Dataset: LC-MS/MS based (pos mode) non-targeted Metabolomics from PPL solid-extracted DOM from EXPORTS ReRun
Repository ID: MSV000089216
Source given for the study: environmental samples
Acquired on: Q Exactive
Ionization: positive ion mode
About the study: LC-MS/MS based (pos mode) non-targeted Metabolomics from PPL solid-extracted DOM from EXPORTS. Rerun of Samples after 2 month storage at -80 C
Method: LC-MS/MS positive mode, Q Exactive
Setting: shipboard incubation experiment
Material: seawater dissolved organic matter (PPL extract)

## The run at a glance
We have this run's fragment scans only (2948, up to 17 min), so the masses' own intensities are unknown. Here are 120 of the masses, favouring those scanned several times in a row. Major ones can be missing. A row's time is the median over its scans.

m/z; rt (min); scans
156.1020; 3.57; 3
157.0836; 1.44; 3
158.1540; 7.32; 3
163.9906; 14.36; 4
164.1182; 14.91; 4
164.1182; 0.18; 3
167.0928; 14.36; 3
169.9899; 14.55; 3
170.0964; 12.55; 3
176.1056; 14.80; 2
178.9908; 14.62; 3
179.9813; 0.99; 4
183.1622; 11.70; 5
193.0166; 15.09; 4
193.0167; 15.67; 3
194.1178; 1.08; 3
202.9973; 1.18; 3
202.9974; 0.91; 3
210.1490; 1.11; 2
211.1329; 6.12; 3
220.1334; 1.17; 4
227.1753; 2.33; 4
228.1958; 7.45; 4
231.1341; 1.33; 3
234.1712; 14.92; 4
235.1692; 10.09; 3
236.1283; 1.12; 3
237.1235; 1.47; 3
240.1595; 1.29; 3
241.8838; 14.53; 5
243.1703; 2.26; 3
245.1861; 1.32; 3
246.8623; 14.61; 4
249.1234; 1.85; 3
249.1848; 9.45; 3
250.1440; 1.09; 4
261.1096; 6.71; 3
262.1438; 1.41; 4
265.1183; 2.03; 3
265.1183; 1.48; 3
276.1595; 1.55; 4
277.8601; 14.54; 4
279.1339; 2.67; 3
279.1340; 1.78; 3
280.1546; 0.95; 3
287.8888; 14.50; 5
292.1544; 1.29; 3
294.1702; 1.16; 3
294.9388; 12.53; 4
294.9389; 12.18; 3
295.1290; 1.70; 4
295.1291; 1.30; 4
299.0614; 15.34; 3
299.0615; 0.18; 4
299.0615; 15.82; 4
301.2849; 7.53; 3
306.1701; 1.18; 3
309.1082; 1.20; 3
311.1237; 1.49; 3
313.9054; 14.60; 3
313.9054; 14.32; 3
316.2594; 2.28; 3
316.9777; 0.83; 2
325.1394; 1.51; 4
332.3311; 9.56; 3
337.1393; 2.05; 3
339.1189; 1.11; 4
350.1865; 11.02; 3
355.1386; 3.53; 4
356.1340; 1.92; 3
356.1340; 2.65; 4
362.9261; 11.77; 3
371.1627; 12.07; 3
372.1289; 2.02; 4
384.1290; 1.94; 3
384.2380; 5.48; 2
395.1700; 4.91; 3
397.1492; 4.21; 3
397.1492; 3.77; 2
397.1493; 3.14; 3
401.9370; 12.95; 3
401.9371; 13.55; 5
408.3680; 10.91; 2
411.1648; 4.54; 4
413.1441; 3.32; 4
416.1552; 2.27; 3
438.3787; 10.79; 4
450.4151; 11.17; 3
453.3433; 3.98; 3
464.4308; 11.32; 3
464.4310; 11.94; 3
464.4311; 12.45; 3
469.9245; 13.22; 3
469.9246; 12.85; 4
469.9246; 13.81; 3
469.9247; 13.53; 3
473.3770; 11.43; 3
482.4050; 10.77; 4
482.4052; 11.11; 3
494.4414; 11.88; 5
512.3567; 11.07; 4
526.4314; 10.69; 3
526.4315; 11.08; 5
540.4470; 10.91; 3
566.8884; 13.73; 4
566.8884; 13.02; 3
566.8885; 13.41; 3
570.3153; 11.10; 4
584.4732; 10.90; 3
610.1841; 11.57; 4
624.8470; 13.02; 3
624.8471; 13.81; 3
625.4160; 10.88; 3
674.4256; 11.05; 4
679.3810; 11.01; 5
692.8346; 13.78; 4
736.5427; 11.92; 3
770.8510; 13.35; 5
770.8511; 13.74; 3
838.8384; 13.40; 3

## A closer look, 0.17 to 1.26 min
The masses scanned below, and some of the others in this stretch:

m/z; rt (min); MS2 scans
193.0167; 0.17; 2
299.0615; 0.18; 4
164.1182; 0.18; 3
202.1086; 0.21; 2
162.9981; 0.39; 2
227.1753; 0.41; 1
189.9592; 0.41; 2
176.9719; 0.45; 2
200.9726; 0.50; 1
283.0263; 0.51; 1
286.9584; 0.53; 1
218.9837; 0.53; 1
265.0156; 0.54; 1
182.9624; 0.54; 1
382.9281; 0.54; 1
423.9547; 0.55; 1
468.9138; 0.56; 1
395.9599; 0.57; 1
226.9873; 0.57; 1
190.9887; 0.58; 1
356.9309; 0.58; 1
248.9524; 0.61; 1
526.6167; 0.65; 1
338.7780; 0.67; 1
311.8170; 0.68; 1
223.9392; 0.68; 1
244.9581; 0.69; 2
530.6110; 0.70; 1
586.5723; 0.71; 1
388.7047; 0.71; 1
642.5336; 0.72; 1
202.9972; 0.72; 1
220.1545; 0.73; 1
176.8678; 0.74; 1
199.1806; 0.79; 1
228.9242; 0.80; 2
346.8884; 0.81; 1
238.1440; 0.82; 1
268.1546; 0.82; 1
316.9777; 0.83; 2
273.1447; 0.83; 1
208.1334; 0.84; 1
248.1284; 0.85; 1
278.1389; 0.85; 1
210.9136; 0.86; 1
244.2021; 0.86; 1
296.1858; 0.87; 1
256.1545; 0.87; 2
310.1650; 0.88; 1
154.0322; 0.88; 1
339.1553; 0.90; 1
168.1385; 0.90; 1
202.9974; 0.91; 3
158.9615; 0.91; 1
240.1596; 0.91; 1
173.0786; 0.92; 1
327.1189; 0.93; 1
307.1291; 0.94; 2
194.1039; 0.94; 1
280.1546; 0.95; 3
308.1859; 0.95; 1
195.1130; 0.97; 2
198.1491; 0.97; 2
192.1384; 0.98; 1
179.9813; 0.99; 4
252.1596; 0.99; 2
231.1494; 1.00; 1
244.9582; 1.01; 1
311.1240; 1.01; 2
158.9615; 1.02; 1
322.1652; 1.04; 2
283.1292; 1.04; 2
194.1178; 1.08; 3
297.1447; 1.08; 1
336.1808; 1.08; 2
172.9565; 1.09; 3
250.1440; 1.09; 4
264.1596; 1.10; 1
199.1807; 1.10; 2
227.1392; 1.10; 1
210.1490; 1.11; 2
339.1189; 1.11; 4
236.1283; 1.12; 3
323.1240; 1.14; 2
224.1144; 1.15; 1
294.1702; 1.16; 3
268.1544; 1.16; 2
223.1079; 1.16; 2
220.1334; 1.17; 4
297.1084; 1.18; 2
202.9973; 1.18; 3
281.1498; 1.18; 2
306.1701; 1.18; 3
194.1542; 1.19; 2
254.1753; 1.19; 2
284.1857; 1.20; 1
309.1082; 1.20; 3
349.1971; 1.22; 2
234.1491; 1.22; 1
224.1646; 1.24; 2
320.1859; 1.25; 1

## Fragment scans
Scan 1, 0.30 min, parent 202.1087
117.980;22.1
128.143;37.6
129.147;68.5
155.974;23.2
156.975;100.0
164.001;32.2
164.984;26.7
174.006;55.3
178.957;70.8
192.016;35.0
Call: The ion is C10H12N5+. A better scan would help confirm this. Much of the strong signal is not assigned to this ion.

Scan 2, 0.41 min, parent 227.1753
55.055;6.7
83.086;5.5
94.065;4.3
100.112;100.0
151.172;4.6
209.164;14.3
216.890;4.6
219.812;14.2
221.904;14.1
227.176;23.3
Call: [M+H]+ of C12H22N2O2; best candidate, uncertain: 1,8-diazacyclotetradecane-2,7-dione, O=C1CCCCC(=O)NCCCCCCN1. A better scan would help confirm this.
Annotated peaks: 55.055 C4H7+; 83.086 C6H11+; 94.065 C6H8N+; 100.112 C6H14N+; 227.176 C12H23N2O2+ precursor
Possible structures for C12H22N2O2 [M+H]+ (probability): 1,8-diazacyclotetradecane-2,7-dione, O=C1CCCCC(=O)NCCCCCCN1: 59%; something else: 41%

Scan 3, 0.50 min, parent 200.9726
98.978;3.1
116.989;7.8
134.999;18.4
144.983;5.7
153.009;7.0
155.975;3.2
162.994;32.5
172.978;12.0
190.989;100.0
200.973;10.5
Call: Probably not a sample metabolite as such: calcium adduct ion, CaC8H3NO3+.

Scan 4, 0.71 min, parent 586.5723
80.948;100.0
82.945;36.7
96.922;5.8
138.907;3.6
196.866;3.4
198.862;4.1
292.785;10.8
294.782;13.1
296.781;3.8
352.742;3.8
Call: Likely inorganic or metal-containing ion.

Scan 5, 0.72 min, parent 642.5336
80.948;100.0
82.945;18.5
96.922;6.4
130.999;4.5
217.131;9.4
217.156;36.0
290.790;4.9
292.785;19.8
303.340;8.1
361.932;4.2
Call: Likely inorganic or metal-containing ion.

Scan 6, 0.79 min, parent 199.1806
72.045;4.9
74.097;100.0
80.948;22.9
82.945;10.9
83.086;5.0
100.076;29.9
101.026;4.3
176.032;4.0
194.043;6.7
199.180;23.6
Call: Likely formula C11H22N2O ([M+H]+, ion C11H23N2O+). Class: Organic carbonic acids and derivatives.
Annotated peaks: 72.045 C3H6NO+; 74.097 C4H12N+; 83.086 C6H11+; 100.076 C5H10NO+ (loss of C6H13N); 199.180 C11H23N2O+ precursor
Possible structures for C11H22N2O [M+H]+ (probability): 3-cyclohexyl-1,1-diethylurea, CCN(CC)C(=O)NC1CCCCC1: 16%; something else: 84%

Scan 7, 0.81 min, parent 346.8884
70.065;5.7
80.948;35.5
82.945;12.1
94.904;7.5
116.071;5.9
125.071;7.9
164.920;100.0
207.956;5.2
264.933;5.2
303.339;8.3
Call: Likely inorganic or metal-containing ion.

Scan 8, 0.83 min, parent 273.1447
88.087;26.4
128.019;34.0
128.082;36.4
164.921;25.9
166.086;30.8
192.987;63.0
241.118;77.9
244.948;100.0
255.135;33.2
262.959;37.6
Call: Losses from the precursor: H2O to 255.135. Low-mass fragments fit 128.082 C5H10N3O+, 88.087 C3H10N3+.

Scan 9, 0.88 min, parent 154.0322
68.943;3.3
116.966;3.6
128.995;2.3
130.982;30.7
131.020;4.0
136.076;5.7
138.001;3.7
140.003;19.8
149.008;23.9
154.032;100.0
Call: Unknown.

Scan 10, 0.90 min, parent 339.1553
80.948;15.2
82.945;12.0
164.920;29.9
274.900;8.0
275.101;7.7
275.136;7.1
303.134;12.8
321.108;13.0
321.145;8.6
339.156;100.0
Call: Losses from the precursor: H2O to 321.145.

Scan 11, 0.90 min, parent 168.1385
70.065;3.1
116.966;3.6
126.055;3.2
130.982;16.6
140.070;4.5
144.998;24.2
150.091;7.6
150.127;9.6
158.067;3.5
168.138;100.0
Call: The ion is C10H18NO+. A better scan would help confirm this.

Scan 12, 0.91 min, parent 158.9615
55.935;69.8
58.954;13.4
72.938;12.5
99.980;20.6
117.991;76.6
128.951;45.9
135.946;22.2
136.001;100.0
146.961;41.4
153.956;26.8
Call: Likely salt cluster ion.

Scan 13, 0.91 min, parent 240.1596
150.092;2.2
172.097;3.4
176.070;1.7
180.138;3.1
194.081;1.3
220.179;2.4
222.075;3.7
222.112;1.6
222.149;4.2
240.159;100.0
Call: The ion is C13H22NO3+.

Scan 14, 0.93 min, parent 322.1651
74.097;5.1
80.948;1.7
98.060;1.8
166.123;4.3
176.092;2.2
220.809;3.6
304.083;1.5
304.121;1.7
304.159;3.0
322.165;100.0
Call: Ion formula probably C17H24NO5+. A better scan would help confirm this.
Annotated peaks: 74.097 C4H12N+; 98.060 C5H8NO+; 166.123 C10H16NO+; 176.092 C7H14NO4+; 322.165 C17H24NO5+ precursor

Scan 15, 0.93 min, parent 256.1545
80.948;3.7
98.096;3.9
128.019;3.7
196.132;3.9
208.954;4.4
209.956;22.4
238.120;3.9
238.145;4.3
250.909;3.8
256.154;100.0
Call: Ion formula probably C13H22NO4+. A better scan would help confirm this.

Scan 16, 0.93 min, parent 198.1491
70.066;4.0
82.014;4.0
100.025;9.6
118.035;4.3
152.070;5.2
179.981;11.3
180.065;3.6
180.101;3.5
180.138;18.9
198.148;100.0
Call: Ion formula probably C11H20NO2+. May be an in-source fragment.

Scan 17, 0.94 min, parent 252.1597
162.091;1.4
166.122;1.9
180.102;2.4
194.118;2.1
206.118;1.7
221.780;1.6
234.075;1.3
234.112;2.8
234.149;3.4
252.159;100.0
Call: The ion is C14H22NO3+.
Annotated peaks: 162.091 C10H12NO+ (loss of C4H10O2); 166.122 C10H16NO+ (loss of C4H6O2); 180.102 C10H14NO2+ (loss of C4H8O); 194.118 C11H16NO2+ (loss of C3H6O); 206.118 C12H16NO2+ (loss of C2H6O); 234.149 C14H20NO2+ (loss of H2O); 252.159 C14H22NO3+ precursor

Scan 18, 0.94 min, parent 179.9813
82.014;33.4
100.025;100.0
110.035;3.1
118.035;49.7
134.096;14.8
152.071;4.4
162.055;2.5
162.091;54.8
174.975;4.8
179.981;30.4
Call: Losses from the precursor: SO3 to 100.025.

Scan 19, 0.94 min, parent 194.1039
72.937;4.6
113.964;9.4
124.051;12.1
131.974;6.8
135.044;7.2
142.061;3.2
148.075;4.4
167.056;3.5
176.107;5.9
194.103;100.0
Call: Ion formula probably C8H12N5O+. This spectrum alone may not be enough to confirm it.

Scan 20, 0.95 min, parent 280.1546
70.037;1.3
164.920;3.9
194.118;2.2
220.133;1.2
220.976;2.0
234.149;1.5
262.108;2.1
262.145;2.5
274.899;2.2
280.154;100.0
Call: Ion formula probably C15H22NO4+.

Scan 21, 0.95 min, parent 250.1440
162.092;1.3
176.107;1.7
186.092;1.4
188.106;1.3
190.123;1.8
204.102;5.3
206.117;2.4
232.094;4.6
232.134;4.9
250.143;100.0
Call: The ion is C14H20NO3+.
Annotated peaks: 162.092 C10H12NO+ (loss of C4H8O2); 176.107 C11H14NO+ (loss of C3H6O2); 186.092 C12H12NO+; 190.123 C12H16NO+ (loss of C2H4O2); 204.102 C12H14NO2+ (loss of C2H6O); 232.134 C14H18NO2+ (loss of H2O); 250.143 C14H20NO3+ precursor

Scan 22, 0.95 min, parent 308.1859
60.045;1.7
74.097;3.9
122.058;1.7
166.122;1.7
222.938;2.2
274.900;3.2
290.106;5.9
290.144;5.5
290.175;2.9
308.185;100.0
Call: Ion formula probably C17H26NO4+. A better scan would help confirm this.

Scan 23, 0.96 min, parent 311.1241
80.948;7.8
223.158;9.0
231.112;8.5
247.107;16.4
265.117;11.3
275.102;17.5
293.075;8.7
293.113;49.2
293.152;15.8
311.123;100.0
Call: The ion is C14H19N2O6+. A better scan would help confirm this.

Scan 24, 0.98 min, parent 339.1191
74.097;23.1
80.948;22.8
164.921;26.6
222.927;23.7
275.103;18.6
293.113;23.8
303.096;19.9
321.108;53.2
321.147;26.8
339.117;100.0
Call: Losses from the precursor: CH2O2 + H2O to 275.103. Low-mass fragments fit 74.097 C4H12N+.

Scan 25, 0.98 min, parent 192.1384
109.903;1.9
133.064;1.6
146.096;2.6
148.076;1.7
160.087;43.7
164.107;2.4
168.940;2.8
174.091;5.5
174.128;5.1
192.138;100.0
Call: Ion formula probably C12H18NO+.

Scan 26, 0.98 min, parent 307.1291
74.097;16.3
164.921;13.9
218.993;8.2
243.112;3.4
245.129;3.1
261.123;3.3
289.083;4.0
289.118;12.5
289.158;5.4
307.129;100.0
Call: Ion formula probably C15H19N2O5+.

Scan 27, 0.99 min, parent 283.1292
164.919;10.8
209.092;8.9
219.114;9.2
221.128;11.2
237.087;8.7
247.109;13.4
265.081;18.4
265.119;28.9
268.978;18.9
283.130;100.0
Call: Ion formula probably C13H19N2O5+. A better scan would help confirm this.
Annotated peaks: 209.092 C10H13N2O3+ (loss of C3H6O2); 219.114 C12H15N2O2+ (loss of CH2O2 + H2O); 221.128 C12H17N2O2+ (loss of CH2O3); 237.087 C11H13N2O4+ (loss of C2H6O); 247.109 C13H15N2O3+ (loss of 2 H2O); 265.119 C13H17N2O4+ (loss of H2O); 283.130 C13H19N2O5+ precursor

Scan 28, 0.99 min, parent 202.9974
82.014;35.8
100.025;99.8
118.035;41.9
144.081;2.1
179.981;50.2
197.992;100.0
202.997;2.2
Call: Probably not a sample metabolite as such: magnesium adduct ion, MgC4H7N2O4S+.

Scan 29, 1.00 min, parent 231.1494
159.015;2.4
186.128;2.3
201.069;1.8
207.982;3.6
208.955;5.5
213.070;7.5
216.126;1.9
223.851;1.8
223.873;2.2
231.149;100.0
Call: Losses from the precursor: CH3NO to 186.128.

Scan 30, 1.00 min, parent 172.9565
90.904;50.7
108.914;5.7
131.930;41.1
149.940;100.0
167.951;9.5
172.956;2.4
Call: Likely inorganic or metal-containing ion.

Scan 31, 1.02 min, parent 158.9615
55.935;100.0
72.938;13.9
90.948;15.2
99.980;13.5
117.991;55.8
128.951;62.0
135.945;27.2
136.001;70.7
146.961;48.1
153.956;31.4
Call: Likely salt cluster ion.

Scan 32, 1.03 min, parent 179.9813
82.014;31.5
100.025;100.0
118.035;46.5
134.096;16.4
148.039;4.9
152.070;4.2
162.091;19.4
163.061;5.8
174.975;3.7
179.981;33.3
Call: Losses from the precursor: SO3 to 100.025.

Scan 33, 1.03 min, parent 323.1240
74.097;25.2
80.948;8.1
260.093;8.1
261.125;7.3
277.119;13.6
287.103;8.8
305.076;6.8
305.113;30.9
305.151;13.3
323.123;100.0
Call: The ion is C15H19N2O6+.
Annotated peaks: 74.097 C4H12N+; 260.093 C14H14NO4+ (loss of CH5NO2); 261.125 C14H17N2O3+ (loss of CH2O3); 277.119 C14H17N2O4+ (loss of CH2O2); 287.103 C15H15N2O4+ (loss of 2 H2O); 323.123 C15H19N2O6+ precursor

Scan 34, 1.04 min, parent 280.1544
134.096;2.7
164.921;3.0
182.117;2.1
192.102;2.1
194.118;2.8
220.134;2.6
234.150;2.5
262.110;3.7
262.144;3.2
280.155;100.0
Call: Ion formula probably C15H22NO4+.
Annotated peaks: 134.096 C9H12N+; 182.117 C10H16NO2+ (loss of C5H6O2); 192.102 C11H14NO2+ (loss of C4H8O2); 194.118 C11H16NO2+ (loss of C4H6O2); 220.134 C13H18NO2+ (loss of C2H4O2); 234.150 C14H20NO2+ (loss of CH2O2); 262.144 C15H20NO3+ (loss of H2O); 280.155 C15H22NO4+ precursor

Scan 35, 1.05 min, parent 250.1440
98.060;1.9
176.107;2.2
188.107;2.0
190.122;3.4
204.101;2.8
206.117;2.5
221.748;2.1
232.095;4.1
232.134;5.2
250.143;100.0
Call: The ion is C14H20NO3+. A better scan would help confirm this.

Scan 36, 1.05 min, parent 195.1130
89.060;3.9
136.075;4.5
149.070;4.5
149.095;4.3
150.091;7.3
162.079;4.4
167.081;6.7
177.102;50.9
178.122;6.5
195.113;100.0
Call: The ion is C10H15N2O2+. A better scan would help confirm this.

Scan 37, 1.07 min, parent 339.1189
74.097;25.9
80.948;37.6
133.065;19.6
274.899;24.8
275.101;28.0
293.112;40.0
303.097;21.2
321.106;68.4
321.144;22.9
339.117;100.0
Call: Ion formula probably C15H19N2O7+. A better scan would help confirm this.

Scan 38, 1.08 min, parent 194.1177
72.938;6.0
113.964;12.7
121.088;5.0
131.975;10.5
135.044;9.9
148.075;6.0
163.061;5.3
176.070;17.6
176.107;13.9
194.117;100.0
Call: Ion formula probably C11H16NO2+.

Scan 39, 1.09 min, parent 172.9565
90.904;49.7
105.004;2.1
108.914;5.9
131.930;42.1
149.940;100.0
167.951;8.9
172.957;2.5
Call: Likely inorganic or metal-containing ion.

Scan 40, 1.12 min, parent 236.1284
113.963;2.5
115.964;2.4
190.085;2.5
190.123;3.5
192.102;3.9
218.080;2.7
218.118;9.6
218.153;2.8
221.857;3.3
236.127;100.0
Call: The ion is C13H18NO3+.

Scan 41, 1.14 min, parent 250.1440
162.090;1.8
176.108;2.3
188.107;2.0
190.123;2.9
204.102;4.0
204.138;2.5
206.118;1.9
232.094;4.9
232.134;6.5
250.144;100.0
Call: The ion is C14H20NO3+.
Annotated peaks: 176.108 C11H14NO+ (loss of C3H6O2); 188.107 C12H14NO+ (loss of C2H6O2); 190.123 C12H16NO+ (loss of C2H4O2); 204.102 C12H14NO2+ (loss of C2H6O); 206.118 C12H16NO2+ (loss of C2H4O); 232.134 C14H18NO2+ (loss of H2O); 250.144 C14H20NO3+ precursor

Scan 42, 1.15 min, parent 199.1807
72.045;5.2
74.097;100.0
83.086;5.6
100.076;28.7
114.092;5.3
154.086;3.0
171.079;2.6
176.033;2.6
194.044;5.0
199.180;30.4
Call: Likely formula C11H22N2O ([M+H]+, ion C11H23N2O+). Class: Organic carbonic acids and derivatives.
Annotated peaks: 72.045 C3H6NO+; 74.097 C4H12N+; 83.086 C6H11+; 100.076 C5H10NO+ (loss of C6H13N); 114.092 C6H12NO+ (loss of C5H11N); 199.180 C11H23N2O+ precursor
Possible structures for C11H22N2O [M+H]+ (probability): 3-cyclohexyl-1,1-diethylurea, CCN(CC)C(=O)NC1CCCCC1: 20%; something else: 80%

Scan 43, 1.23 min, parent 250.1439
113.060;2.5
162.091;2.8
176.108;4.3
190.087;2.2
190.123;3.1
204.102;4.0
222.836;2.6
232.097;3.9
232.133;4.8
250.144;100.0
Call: The ion is C14H20NO3+.
Annotated peaks: 113.060 C6H9O2+; 162.091 C10H12NO+ (loss of C4H8O2); 176.108 C11H14NO+ (loss of C3H6O2); 190.087 C11H12NO2+ (loss of C3H8O); 190.123 C12H16NO+ (loss of C2H4O2); 204.102 C12H14NO2+ (loss of C2H6O); 232.133 C14H18NO2+ (loss of H2O); 250.144 C14H20NO3+ precursor

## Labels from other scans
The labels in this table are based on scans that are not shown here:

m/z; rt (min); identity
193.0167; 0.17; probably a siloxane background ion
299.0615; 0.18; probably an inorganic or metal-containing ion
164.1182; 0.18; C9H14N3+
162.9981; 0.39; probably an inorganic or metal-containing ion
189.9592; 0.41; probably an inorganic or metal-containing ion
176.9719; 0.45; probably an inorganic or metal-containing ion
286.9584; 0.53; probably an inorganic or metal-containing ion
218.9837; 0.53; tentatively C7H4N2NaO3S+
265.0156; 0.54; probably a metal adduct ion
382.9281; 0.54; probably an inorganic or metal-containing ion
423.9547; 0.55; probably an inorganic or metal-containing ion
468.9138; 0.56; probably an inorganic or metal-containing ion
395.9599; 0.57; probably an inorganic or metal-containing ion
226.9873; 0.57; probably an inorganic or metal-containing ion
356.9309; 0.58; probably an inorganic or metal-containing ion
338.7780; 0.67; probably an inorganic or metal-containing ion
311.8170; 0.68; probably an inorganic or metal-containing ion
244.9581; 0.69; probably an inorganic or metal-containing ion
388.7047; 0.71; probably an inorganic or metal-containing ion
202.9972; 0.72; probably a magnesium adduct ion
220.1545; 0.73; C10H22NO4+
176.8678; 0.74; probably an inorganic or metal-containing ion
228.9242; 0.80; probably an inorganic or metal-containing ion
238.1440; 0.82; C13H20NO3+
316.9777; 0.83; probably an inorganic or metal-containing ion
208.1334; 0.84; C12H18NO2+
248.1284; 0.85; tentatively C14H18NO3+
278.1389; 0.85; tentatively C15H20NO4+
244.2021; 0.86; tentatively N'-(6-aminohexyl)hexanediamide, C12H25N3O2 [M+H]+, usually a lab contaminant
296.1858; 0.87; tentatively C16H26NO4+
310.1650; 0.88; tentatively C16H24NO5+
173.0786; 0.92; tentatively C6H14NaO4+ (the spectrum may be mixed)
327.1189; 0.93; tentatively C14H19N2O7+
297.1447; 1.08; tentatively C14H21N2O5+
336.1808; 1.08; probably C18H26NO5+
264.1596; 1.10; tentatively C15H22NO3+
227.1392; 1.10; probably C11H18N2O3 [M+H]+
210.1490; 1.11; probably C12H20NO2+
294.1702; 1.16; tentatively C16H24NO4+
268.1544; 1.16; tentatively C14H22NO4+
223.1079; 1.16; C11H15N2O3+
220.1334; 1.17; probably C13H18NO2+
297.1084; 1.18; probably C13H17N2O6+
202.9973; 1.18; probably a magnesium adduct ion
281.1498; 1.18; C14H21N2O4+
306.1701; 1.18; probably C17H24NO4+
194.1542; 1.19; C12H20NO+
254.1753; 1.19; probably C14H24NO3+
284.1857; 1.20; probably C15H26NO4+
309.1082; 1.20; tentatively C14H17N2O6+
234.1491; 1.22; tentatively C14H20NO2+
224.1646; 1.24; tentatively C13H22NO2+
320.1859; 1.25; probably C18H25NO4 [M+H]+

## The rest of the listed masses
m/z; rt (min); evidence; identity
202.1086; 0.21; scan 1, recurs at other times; probably C10H12N5+ (the spectrum may be mixed) (perhaps background, or a peak's tail)
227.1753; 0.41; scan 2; tentatively 1,8-diazacyclotetradecane-2,7-dione, C12H22N2O2 [M+H]+, usually a lab contaminant
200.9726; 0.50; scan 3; probably a calcium adduct ion
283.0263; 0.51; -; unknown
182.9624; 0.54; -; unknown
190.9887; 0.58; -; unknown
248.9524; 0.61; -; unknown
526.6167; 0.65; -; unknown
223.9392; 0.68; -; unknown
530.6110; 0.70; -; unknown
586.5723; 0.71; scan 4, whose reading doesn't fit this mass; unknown
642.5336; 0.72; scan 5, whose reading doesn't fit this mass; unknown
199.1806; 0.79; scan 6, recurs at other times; probably C11H22N2O [M+H]+ (perhaps background, or a peak's tail)
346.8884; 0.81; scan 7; probably an inorganic or metal-containing ion
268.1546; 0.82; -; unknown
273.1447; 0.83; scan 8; unknown
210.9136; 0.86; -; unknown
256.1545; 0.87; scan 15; tentatively C13H22NO4+
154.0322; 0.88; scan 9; unknown
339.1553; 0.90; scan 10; unknown
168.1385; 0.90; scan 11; probably C10H18NO+
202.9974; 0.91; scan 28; probably a magnesium adduct ion
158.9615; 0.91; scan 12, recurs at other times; probably a salt cluster ion (perhaps background, or a peak's tail)
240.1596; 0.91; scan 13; probably C13H22NO3+
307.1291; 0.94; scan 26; tentatively C15H19N2O5+
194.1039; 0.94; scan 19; tentatively C8H12N5O+
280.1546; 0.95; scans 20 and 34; tentatively C15H22NO4+
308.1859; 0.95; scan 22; tentatively C17H26NO4+
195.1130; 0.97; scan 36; probably C10H15N2O2+
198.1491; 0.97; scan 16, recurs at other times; tentatively C11H20NO2+ (perhaps background, or a peak's tail)
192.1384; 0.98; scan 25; tentatively C12H18NO+
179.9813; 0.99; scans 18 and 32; unknown
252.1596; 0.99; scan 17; C14H22NO3+
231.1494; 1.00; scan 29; unknown
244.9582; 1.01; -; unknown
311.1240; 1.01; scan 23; probably C14H19N2O6+
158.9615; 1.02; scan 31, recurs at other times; probably a salt cluster ion (perhaps background, or a peak's tail)
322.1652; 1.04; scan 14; tentatively C17H24NO5+
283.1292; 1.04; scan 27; tentatively C13H19N2O5+
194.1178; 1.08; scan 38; tentatively C11H16NO2+
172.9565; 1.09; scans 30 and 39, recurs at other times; probably an inorganic or metal-containing ion (perhaps background, or a peak's tail)
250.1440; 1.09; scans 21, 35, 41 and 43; C14H20NO3+
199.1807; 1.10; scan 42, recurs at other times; probably C11H22N2O [M+H]+ (perhaps background, or a peak's tail)
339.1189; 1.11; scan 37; tentatively C15H19N2O7+
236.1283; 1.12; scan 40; probably C13H18NO3+
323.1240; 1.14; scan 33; C15H19N2O6+
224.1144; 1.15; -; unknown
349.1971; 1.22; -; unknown